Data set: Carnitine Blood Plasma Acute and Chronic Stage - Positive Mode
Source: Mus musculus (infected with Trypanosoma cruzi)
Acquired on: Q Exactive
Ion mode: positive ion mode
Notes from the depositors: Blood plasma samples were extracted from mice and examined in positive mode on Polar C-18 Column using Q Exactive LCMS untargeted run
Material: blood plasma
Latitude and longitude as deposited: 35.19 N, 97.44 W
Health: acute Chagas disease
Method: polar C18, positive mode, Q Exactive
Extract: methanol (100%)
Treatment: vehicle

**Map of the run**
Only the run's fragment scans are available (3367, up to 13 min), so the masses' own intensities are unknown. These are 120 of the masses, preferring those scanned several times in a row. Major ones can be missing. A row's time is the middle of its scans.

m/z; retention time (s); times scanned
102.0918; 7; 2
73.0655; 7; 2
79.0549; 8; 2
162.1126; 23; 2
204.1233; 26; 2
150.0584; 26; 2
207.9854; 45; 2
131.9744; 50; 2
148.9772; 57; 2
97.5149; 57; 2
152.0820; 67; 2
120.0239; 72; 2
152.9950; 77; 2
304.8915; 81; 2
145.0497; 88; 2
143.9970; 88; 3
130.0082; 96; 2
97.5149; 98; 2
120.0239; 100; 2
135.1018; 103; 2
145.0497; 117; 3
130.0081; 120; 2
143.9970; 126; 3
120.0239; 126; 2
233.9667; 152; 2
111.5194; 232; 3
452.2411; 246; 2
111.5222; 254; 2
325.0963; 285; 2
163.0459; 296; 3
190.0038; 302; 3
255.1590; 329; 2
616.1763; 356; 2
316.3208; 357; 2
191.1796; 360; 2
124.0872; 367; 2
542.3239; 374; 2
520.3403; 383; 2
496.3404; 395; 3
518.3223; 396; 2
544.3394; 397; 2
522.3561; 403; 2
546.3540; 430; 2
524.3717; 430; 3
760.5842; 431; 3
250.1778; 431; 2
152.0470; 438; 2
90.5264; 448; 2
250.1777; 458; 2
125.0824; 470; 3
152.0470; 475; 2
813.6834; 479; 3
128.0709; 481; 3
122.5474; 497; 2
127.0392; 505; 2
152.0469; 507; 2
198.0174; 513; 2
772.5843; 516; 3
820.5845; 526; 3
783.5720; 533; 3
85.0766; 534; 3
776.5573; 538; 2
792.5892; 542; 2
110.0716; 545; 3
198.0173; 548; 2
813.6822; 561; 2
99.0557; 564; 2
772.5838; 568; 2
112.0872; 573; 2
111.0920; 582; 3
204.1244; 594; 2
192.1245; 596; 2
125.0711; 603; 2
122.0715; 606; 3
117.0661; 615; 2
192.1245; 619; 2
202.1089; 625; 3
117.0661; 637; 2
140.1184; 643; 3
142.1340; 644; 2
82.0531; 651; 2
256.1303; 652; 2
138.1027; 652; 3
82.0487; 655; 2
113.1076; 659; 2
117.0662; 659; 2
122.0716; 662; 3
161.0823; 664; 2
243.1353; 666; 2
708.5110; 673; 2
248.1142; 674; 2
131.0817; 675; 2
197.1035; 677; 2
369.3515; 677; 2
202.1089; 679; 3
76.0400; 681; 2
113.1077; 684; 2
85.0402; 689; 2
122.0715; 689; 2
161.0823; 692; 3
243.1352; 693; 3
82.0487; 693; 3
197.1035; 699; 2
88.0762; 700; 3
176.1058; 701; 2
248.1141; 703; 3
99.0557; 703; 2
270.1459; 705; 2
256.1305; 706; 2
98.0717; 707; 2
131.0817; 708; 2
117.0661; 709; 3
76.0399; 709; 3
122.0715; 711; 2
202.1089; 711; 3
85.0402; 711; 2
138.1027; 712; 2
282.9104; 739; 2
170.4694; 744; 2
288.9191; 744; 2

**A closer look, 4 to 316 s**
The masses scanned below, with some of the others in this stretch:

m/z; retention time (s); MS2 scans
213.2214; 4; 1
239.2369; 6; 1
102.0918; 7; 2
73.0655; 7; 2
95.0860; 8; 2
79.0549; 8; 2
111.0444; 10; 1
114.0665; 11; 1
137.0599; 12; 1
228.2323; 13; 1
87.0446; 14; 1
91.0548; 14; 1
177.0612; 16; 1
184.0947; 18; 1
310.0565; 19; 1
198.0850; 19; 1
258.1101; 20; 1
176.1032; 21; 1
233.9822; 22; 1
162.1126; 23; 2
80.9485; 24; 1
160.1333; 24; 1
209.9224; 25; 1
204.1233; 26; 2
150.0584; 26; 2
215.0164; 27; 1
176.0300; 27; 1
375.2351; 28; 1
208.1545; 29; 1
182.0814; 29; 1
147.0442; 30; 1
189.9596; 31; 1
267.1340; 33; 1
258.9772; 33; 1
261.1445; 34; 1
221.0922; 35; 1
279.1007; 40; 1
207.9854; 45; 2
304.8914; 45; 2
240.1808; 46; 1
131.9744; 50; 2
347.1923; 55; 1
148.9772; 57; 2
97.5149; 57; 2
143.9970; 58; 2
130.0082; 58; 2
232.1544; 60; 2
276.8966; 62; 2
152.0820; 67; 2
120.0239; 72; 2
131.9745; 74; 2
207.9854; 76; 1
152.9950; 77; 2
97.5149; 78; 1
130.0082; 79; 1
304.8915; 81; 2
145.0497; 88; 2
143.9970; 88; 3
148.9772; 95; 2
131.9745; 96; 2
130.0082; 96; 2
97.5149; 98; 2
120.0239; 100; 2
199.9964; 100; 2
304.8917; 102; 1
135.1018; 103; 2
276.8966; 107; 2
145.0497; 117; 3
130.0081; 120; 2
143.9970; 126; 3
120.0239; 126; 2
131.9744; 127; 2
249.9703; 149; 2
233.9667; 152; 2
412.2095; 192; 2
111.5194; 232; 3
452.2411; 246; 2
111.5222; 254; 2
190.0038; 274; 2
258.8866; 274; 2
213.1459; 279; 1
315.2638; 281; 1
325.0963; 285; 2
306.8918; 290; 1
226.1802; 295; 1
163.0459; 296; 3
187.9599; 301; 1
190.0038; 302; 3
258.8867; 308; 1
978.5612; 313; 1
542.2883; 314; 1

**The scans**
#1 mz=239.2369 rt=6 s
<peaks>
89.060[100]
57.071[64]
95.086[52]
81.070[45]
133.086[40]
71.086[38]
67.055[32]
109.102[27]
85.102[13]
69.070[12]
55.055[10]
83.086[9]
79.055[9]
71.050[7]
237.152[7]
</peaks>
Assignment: Composition C16H31O+; not identified further. Estimated probability 1.00. Class: Fatty Acyls.
Fragment ions: 55.055 C4H7+; 57.071 C4H9+; 67.055 C5H7+; 69.070 C5H9+; 71.050 C4H7O+; 71.086 C5H11+; 79.055 C6H7+; 81.070 C6H9+; 83.086 C6H11+; 85.102 C6H13+; 95.086 C7H11+; 109.102 C8H13+

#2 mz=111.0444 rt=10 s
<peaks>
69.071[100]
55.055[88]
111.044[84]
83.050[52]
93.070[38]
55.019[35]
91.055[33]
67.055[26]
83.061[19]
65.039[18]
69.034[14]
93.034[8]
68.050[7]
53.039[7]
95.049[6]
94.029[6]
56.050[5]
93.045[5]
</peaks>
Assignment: Likely formula C6H6O2 ([M+H]+, ion C6H7O2+). Estimated probability 0.85.
Candidates, with the chance of each: Hydroquinone, Oc1ccc(O)cc1 as [M+H]+ 0.29; 6-hydroxyhex-4-ynoic acid, O=C(O)CCC#CCO as [M+H-H2O]+ 0.04; not listed 0.67
Fragment ions: 53.039 C4H5+ (C2H2O2 lost); 55.019 C3H3O+ (C3H4O lost); 55.055 C4H7+ (C2O2 lost); 65.039 C5H5+ (CH2O2 lost); 67.055 C5H7+ (CO2 lost); 69.034 C4H5O+ (C2H2O lost); 83.050 C5H7O+ (CO lost); 93.034 C6H5O+ (H2O lost); 111.044 precursor

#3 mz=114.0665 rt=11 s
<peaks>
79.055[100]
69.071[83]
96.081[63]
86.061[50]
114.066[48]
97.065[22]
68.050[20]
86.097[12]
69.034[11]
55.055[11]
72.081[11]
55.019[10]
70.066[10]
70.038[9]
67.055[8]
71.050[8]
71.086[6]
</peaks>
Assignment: Composition C4H8N3O+; not identified further.

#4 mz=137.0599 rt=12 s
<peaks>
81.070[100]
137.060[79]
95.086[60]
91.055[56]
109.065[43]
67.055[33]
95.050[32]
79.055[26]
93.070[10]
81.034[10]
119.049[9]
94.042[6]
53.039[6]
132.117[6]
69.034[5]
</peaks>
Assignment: Likely formula C8H8O2 ([M+H]+, ion C8H9O2+). Estimated probability 0.79.
Candidates for C8H8O2 [M+H]+, with the chance of each: Phenylacetic acid, O=C(O)Cc1ccccc1 0.10; 4-Hydroxyphenylacetaldehyde, O=CCc1ccc(O)cc1 0.04; not listed 0.86
Fragment ions: 53.039 C4H5+ (C4H4O2 lost); 67.055 C5H7+ (C3H2O2 lost); 69.034 C4H5O+ (C4H4O lost); 79.055 C6H7+ (C2H2O2 lost); 81.034 C5H5O+ (C3H4O lost); 81.070 C6H9+ (C2O2 lost); 91.055 C7H7+ (CH2O2 lost); 93.070 C7H9+ (CO2 lost); 95.050 C6H7O+ (C2H2O lost); 109.065 C7H9O+ (CO lost); 119.049 C8H7O+ (H2O lost); 137.060 precursor

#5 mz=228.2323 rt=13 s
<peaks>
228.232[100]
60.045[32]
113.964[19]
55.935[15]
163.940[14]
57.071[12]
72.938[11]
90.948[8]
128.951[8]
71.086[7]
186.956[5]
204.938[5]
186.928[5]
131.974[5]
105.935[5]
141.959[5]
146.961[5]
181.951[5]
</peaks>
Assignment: Best ion formula, uncertain: C14H30NO+.

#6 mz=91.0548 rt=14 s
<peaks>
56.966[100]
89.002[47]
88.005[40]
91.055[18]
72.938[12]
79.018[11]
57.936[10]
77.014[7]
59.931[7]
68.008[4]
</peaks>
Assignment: Best ion formula, uncertain: C7H7+. This spectrum alone may not be enough to confirm it. Much of the strong signal is not assigned to this ion.

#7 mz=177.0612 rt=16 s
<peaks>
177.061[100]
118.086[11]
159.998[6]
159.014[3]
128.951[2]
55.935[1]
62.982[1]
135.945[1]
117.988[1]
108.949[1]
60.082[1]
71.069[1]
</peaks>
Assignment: No formula scored well. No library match.

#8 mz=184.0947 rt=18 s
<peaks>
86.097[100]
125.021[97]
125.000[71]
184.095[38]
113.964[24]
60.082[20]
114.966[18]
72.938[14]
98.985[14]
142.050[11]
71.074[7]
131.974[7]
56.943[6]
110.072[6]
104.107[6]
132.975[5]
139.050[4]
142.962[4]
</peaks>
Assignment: Likely formula C7H15NO3 ([M+Na]+, ion C7H15NNaO3+). This ion alone may not settle the call. Estimated probability 0.85.
Fragment ions: 60.082 C3H10N+; 86.097 C5H12N+ (C2H3NaO3 lost); 104.107 C5H14NO+ (C2HNaO2 lost); 125.021 C4H6NaO3+ (C3H9N lost); 184.095 precursor

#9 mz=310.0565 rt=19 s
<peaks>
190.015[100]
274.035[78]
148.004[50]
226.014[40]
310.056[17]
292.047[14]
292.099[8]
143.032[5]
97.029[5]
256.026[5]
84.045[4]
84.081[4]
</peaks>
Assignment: Likely formula C8H17NO8S ([M+Na]+, ion C8H17NNaO8S+). Estimated probability 0.86.
Candidates for C8H17NO8S [M+Na]+, with the chance of each: O=CC(NCCS(=O)(=O)O)C(O)C(O)C(O)CO (in silico) 0.18; not listed 0.82
Fragment ions: 84.045 C4H6NO+; 84.081 C5H10N+; 97.029 C5H5O2+; 143.032 C4H8NaO4+; 148.004 C2H7NNaO3S+; 190.015 C4H9NNaO4S+; 292.047 C8H15NNaO7S+ (H2O lost); 310.056 precursor

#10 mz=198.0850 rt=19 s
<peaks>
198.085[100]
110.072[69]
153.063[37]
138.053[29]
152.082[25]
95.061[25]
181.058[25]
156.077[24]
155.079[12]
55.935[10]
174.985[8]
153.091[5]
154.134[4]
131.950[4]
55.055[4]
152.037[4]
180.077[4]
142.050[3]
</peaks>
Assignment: [M+Na]+ of C6H13N3O3; best candidate, uncertain: Citrulline, NC(=O)NCCCC(N)C(=O)O. Estimated probability 0.55.
Candidates for C6H13N3O3 [M+Na]+, with the chance of each: Citrulline, NC(=O)NCCCC(N)C(=O)O 0.55; not listed 0.45
Fragment ions: 55.055 C4H7+; 95.061 C5H7N2+; 110.072 C5H8N3+; 138.053 C5H9NNaO2+ (CH4N2O lost); 142.050 C6H8NO3+; 153.063 C5H10N2NaO2+ (CH3NO lost); 155.079 C5H12N2NaO2+ (HNCO lost); 156.077 C6H10N3O2+; 181.058 C6H10N2NaO3+ (NH3 lost); 198.085 precursor

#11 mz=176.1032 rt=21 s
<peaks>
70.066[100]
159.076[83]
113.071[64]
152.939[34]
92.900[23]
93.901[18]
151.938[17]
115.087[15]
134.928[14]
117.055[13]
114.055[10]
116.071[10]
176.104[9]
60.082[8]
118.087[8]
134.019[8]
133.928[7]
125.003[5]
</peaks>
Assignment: Comes out with scan 10, and together they fit one molecule, C6H13N3O3, as [M+Na]+ there and [M+H]+ here. [M+H]+ of C6H13N3O3. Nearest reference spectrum Citrulline, NC(=O)NCCCC(N)C(=O)O; the fit is partial, so an isomer is as likely. Class: Organic acids and derivatives / Carboxylic acids and derivatives.
Fragment ions: 70.066 C4H8N+; 113.071 C5H9N2O+ (CH5NO2 lost); 114.055 C5H8NO2+ (CH6N2O lost); 115.087 C5H11N2O+ (CH3NO2 lost); 116.071 C5H10NO2+ (CH4N2O lost); 159.076 C6H11N2O3+ (NH3 lost); 176.104 precursor

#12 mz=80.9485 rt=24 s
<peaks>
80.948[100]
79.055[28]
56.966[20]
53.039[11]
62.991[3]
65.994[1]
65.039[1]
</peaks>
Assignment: No formula scored well. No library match.

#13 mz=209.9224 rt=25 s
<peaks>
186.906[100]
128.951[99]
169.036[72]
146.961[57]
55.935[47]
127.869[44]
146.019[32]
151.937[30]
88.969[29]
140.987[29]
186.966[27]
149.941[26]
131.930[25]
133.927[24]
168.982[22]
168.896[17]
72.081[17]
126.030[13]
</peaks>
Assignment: Likely inorganic or metal-containing ion. Estimated probability 0.65.

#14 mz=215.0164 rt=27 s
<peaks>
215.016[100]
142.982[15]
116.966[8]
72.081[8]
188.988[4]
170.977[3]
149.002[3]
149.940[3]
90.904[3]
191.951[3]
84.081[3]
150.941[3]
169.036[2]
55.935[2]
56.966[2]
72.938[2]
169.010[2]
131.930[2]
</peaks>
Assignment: No formula scored well. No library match.

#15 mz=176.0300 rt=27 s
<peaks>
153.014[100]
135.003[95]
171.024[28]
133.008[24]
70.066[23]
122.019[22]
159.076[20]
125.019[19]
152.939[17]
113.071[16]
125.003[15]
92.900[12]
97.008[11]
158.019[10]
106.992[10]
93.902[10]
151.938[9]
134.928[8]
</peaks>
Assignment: Precursor loses H2O to 158.019. No formula scored well. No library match.

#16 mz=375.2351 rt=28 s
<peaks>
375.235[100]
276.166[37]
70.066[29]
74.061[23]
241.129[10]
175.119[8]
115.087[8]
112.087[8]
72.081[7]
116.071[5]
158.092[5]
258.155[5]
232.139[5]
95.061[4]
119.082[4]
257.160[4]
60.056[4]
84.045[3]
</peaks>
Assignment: [M+H]+ of C15H30N6O5; a weak lead is Thr-Arg-Val, CC(C)C(NC(=O)C(CCCN=C(N)N)NC(=O)C(N)C(C)O)C(=O)O or something close to it. Estimated probability 0.51. Class: Polypeptides.
Candidates for C15H30N6O5 [M+H]+, with the chance of each: Thr-Arg-Val, CC(C)C(NC(=O)C(CCCN=C(N)N)NC(=O)C(N)C(C)O)C(=O)O 0.40; not listed 0.60
Fragment ions: 70.066 C4H8N+; 72.081 C4H10N+; 74.061 C3H8NO+; 84.045 C4H6NO+; 95.061 C5H7N2+; 112.087 C5H10N3+; 115.087 C5H11N2O+; 116.071 C5H10NO2+; 119.082 C4H11N2O2+; 158.092 C6H12N3O2+; 175.119 C6H15N4O2+; 241.129 C10H17N4O3+; 276.166 C10H22N5O4+ (C5H9NO lost); 375.235 precursor

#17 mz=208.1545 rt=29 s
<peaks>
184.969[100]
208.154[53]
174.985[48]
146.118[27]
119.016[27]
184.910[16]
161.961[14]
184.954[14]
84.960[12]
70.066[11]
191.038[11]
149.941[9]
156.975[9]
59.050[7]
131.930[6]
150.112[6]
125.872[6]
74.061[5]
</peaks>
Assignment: Composition C9H22NO4+; not identified further. A better scan would help confirm this. Much of the strong signal is not assigned to this ion.

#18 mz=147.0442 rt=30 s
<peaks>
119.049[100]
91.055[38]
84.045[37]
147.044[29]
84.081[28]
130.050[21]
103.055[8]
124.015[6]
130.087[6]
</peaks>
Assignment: Precursor loses CO to 119.049. By mass alone: 103.055 C8H7+, 91.055 C7H7+, 84.081 C5H10N+, 84.045 C4H6NO+. Often a marker: 91.055 (benzyl or tropylium), 84.081 (lysine or pipecolate immonium), 84.045 (glutamate or glutamine fragment); isomers are possible. No formula scored well. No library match.

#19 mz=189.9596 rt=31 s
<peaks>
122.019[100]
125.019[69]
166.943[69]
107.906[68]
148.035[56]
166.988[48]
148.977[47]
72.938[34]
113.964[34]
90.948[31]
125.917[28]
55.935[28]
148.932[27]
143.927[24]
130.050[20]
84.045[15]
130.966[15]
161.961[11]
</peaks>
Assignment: Likely inorganic or metal-containing ion. Estimated probability 0.80.

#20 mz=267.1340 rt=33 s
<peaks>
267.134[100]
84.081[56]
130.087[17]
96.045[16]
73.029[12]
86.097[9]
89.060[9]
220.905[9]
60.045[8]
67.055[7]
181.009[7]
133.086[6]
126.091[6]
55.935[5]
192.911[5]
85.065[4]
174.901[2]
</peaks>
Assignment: Likely formula C13H19N2O4 ([M]+, ion C13H19N2O4+). Estimated probability 0.85.
Candidates for C13H19N2O4 [M]+, with the chance of each: CC(=O)NC(CCCC[n+]1cccc(O)c1)C(=O)O (in silico) 0.23; not listed 0.77
Fragment ions: 60.045 C2H6NO+; 67.055 C5H7+; 73.029 C3H5O2+; 84.081 C5H10N+; 85.065 C5H9O+; 86.097 C5H12N+; 89.060 C4H9O2+; 96.045 C5H6NO+; 126.091 C7H12NO+; 130.087 C6H12NO2+; 133.086 C6H13O3+; 267.134 precursor

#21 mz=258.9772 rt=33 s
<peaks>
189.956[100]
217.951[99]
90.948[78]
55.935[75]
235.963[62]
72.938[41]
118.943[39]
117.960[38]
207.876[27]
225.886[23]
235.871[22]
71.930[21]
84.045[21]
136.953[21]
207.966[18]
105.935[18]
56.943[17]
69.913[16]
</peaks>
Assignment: Likely inorganic or metal-containing ion. Estimated probability 0.80.

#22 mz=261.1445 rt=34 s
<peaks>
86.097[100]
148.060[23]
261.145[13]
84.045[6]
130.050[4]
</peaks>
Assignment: Likely Leu-Glu, CC(C)CC(N)C(=O)NC(CCC(=O)O)C(=O)O or a close isomer (C11H20N2O5, [M+H]+). Estimated probability 0.88.
Fragment ions: 84.045 C4H6NO+; 86.097 C5H12N+; 130.050 C5H8NO3+; 148.060 C5H10NO4+; 261.145 precursor

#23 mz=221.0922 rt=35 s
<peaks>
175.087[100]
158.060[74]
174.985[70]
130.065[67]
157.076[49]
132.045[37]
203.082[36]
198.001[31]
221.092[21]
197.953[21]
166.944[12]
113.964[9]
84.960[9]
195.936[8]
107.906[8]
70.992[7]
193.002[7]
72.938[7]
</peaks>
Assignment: Likely formula C11H12N2O3 ([M+H]+, ion C11H13N2O3+). Estimated probability 0.86.
Candidates for C11H12N2O3 [M+H]+, with the chance of each: Oxindolylalanine, NC(CC1C(=O)Nc2ccccc21)C(=O)O 0.28; O=CC1CC2(O)c3ccccc3NC2(O)N1 0.08; 2-amino-3-(3-hydroxyindol-3-yl)propanoic acid, NC(CC1(O)C=Nc2ccccc21)C(=O)O 0.06; not listed 0.58
Fragment ions: 130.065 C9H8N+ (C2H5NO3 lost); 132.045 C8H6NO+ (C3H7NO2 lost); 157.076 C10H9N2+ (CH2O2 + H2O lost); 158.060 C10H8NO+ (CH5NO2 lost); 175.087 C10H11N2O+ (CH2O2 lost); 203.082 C11H11N2O2+ (H2O lost); 221.092 precursor

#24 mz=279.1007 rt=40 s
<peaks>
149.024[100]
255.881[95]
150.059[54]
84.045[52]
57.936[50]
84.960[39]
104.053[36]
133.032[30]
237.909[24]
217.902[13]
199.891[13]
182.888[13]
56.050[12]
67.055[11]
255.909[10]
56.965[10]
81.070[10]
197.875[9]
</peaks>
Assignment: Likely gamma-Glutamylmethionine, CSCCC(NC(=O)CCC(N)C(=O)O)C(=O)O or a close isomer (C10H18N2O5S, [M+H]+). Estimated probability 0.76. Class: Carboxylic acids and derivatives.
Candidates for C10H18N2O5S [M+H]+, with the chance of each: gamma-Glutamylmethionine, CSCCC(NC(=O)CCC(N)C(=O)O)C(=O)O 0.47; Gaburedin F, CSCCC(NC(=O)NCCCC(=O)O)C(=O)O 0.04; not listed 0.49
Fragment ions: 56.050 C3H6N+; 67.055 C5H7+; 81.070 C6H9+; 84.045 C4H6NO+; 104.053 C4H10NS+; 133.032 C5H9O2S+; 149.024 C8H5O3+; 150.059 C5H12NO2S+

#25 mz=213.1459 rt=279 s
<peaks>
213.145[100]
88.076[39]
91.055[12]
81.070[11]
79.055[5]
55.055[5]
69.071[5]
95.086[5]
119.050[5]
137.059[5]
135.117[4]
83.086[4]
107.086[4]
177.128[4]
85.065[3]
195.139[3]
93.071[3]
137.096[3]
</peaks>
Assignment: By mass alone: 137.096 C9H13O+. No formula scored well. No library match.

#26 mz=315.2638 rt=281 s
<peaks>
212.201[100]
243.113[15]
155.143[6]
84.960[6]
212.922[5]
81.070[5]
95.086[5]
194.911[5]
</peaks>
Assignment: Tentative formulas, best first: C17H35N2O3+, score 0.37. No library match.

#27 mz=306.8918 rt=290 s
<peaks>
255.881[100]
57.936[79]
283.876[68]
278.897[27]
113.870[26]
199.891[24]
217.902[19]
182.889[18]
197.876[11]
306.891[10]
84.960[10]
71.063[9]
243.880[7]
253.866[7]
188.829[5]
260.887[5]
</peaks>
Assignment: Likely inorganic or metal-containing ion. Estimated probability 0.80.

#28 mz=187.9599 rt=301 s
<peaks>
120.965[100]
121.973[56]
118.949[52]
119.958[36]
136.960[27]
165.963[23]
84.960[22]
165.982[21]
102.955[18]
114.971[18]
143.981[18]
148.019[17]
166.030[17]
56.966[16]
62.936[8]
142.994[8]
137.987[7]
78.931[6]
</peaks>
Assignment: Likely inorganic or metal-containing ion. Estimated probability 0.80.

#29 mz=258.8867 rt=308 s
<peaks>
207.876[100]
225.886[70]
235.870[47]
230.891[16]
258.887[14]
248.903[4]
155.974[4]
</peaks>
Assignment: Likely iron adduct ion: Fe2C4H5NO5+. Estimated probability 0.76.

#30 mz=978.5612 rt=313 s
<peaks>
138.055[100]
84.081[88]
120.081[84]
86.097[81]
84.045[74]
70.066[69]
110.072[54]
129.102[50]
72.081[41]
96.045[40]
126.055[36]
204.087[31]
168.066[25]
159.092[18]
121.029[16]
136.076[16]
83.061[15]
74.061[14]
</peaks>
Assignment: By mass alone: 168.066 C8H10NO3+, 159.092 C10H11N2+, 120.081 C8H10N+, 110.072 C5H8N3+, 96.045 C5H6NO+, 86.097 C5H12N+, 84.081 C5H10N+, 84.045 C4H6NO+, 83.061 C4H7N2+, 74.061 C3H8NO+, 72.081 C4H10N+, 70.066 C4H8N+. Often a marker: 159.092 (tryptophan immonium), 120.081 (phenylalanine immonium), 110.072 (histidine immonium); isomers are possible. No formula scored well. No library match.

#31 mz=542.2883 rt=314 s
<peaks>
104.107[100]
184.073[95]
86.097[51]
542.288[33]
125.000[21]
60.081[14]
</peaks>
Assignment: By mass alone: 104.107 C5H14NO+, 86.097 C5H12N+, 60.081 C3H10N+. Often a marker: 104.107 (choline); isomers are possible. No formula scored well. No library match.

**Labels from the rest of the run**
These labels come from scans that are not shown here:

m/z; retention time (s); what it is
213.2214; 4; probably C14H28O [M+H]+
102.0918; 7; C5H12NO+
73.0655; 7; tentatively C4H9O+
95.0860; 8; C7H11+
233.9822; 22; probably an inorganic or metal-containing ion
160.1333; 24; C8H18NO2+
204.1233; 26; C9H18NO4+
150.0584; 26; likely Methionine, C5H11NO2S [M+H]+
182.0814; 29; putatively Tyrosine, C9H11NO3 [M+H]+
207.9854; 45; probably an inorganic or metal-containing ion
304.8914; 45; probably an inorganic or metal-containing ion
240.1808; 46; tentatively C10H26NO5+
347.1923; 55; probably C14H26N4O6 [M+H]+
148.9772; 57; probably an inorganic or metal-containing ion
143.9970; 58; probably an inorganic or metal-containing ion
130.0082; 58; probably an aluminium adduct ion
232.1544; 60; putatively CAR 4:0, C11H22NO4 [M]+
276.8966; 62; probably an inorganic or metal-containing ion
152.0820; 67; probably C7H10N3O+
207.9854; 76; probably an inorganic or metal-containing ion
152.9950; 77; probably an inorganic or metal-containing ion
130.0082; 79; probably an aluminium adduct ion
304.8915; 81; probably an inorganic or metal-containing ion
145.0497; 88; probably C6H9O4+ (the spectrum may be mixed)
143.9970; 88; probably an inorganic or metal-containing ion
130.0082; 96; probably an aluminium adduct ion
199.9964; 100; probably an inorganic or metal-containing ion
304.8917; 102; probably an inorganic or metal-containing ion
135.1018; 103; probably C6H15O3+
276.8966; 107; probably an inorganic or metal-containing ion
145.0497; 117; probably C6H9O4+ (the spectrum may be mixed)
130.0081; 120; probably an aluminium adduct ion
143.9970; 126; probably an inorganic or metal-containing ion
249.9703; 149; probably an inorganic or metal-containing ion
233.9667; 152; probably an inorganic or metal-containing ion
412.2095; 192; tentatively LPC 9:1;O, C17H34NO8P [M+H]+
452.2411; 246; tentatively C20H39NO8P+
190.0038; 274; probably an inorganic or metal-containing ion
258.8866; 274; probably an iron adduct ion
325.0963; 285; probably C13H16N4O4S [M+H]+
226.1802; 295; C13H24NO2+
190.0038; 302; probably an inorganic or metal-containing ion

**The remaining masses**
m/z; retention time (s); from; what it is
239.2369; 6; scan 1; C16H31O+
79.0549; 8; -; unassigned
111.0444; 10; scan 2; probably C6H6O2 [M+H]+
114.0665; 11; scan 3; probably C4H8N3O+
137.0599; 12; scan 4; probably C8H8O2 [M+H]+
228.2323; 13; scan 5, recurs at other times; tentatively C14H30NO+ (perhaps background, or a peak's tail)
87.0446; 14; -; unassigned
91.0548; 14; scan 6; tentatively C7H7+ (the spectrum may be mixed)
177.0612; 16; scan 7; unassigned
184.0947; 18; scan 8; probably C7H15NO3 [M+Na]+
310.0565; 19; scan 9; probably C8H17NO8S [M+Na]+
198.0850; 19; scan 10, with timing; probably [M+Na]+ of the molecule that gives 176.1032 (tentatively Citrulline or an isomer)
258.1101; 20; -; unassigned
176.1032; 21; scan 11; tentatively Citrulline or an isomer, C6H13N3O3 [M+H]+
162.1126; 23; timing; probably [M+H]+ of the molecule that gives 184.0947 (C7H15NO3)
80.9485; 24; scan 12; unassigned
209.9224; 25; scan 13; probably an inorganic or metal-containing ion
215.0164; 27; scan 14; unassigned
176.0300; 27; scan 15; unassigned
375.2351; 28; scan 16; tentatively Thr-Arg-Val or an isomer, C15H30N6O5 [M+H]+
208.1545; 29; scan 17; probably C9H22NO4+ (the spectrum may be mixed)
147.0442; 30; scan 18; unassigned
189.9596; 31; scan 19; probably an inorganic or metal-containing ion
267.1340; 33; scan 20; probably C13H19N2O4 [M]+
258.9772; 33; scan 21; probably an inorganic or metal-containing ion
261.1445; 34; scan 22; likely Leu-Glu or an isomer, C11H20N2O5 [M+H]+
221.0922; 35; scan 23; probably C11H12N2O3 [M+H]+
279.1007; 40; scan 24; likely gamma-Glutamylmethionine or an isomer, C10H18N2O5S [M+H]+
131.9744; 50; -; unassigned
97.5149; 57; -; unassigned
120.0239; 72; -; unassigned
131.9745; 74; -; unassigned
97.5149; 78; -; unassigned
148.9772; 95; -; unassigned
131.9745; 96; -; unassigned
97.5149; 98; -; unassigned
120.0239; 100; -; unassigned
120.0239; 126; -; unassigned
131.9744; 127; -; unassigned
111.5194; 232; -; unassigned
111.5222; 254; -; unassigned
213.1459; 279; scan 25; unassigned
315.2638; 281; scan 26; unassigned
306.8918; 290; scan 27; probably an inorganic or metal-containing ion
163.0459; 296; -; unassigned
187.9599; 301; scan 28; probably an inorganic or metal-containing ion
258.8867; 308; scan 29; probably an iron adduct ion
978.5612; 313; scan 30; unassigned
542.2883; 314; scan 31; unassigned

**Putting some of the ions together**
- At 18 s, 2 masses probably come from one molecule, C7H15NO3: 184.0947 [M+Na]+ and 162.1126 [M+H]+.
- At 21 s, 2 masses probably come from one molecule, tentatively Citrulline or an isomer (C6H13N3O3): 176.1032 [M+H]+ and 198.0850 [M+Na]+.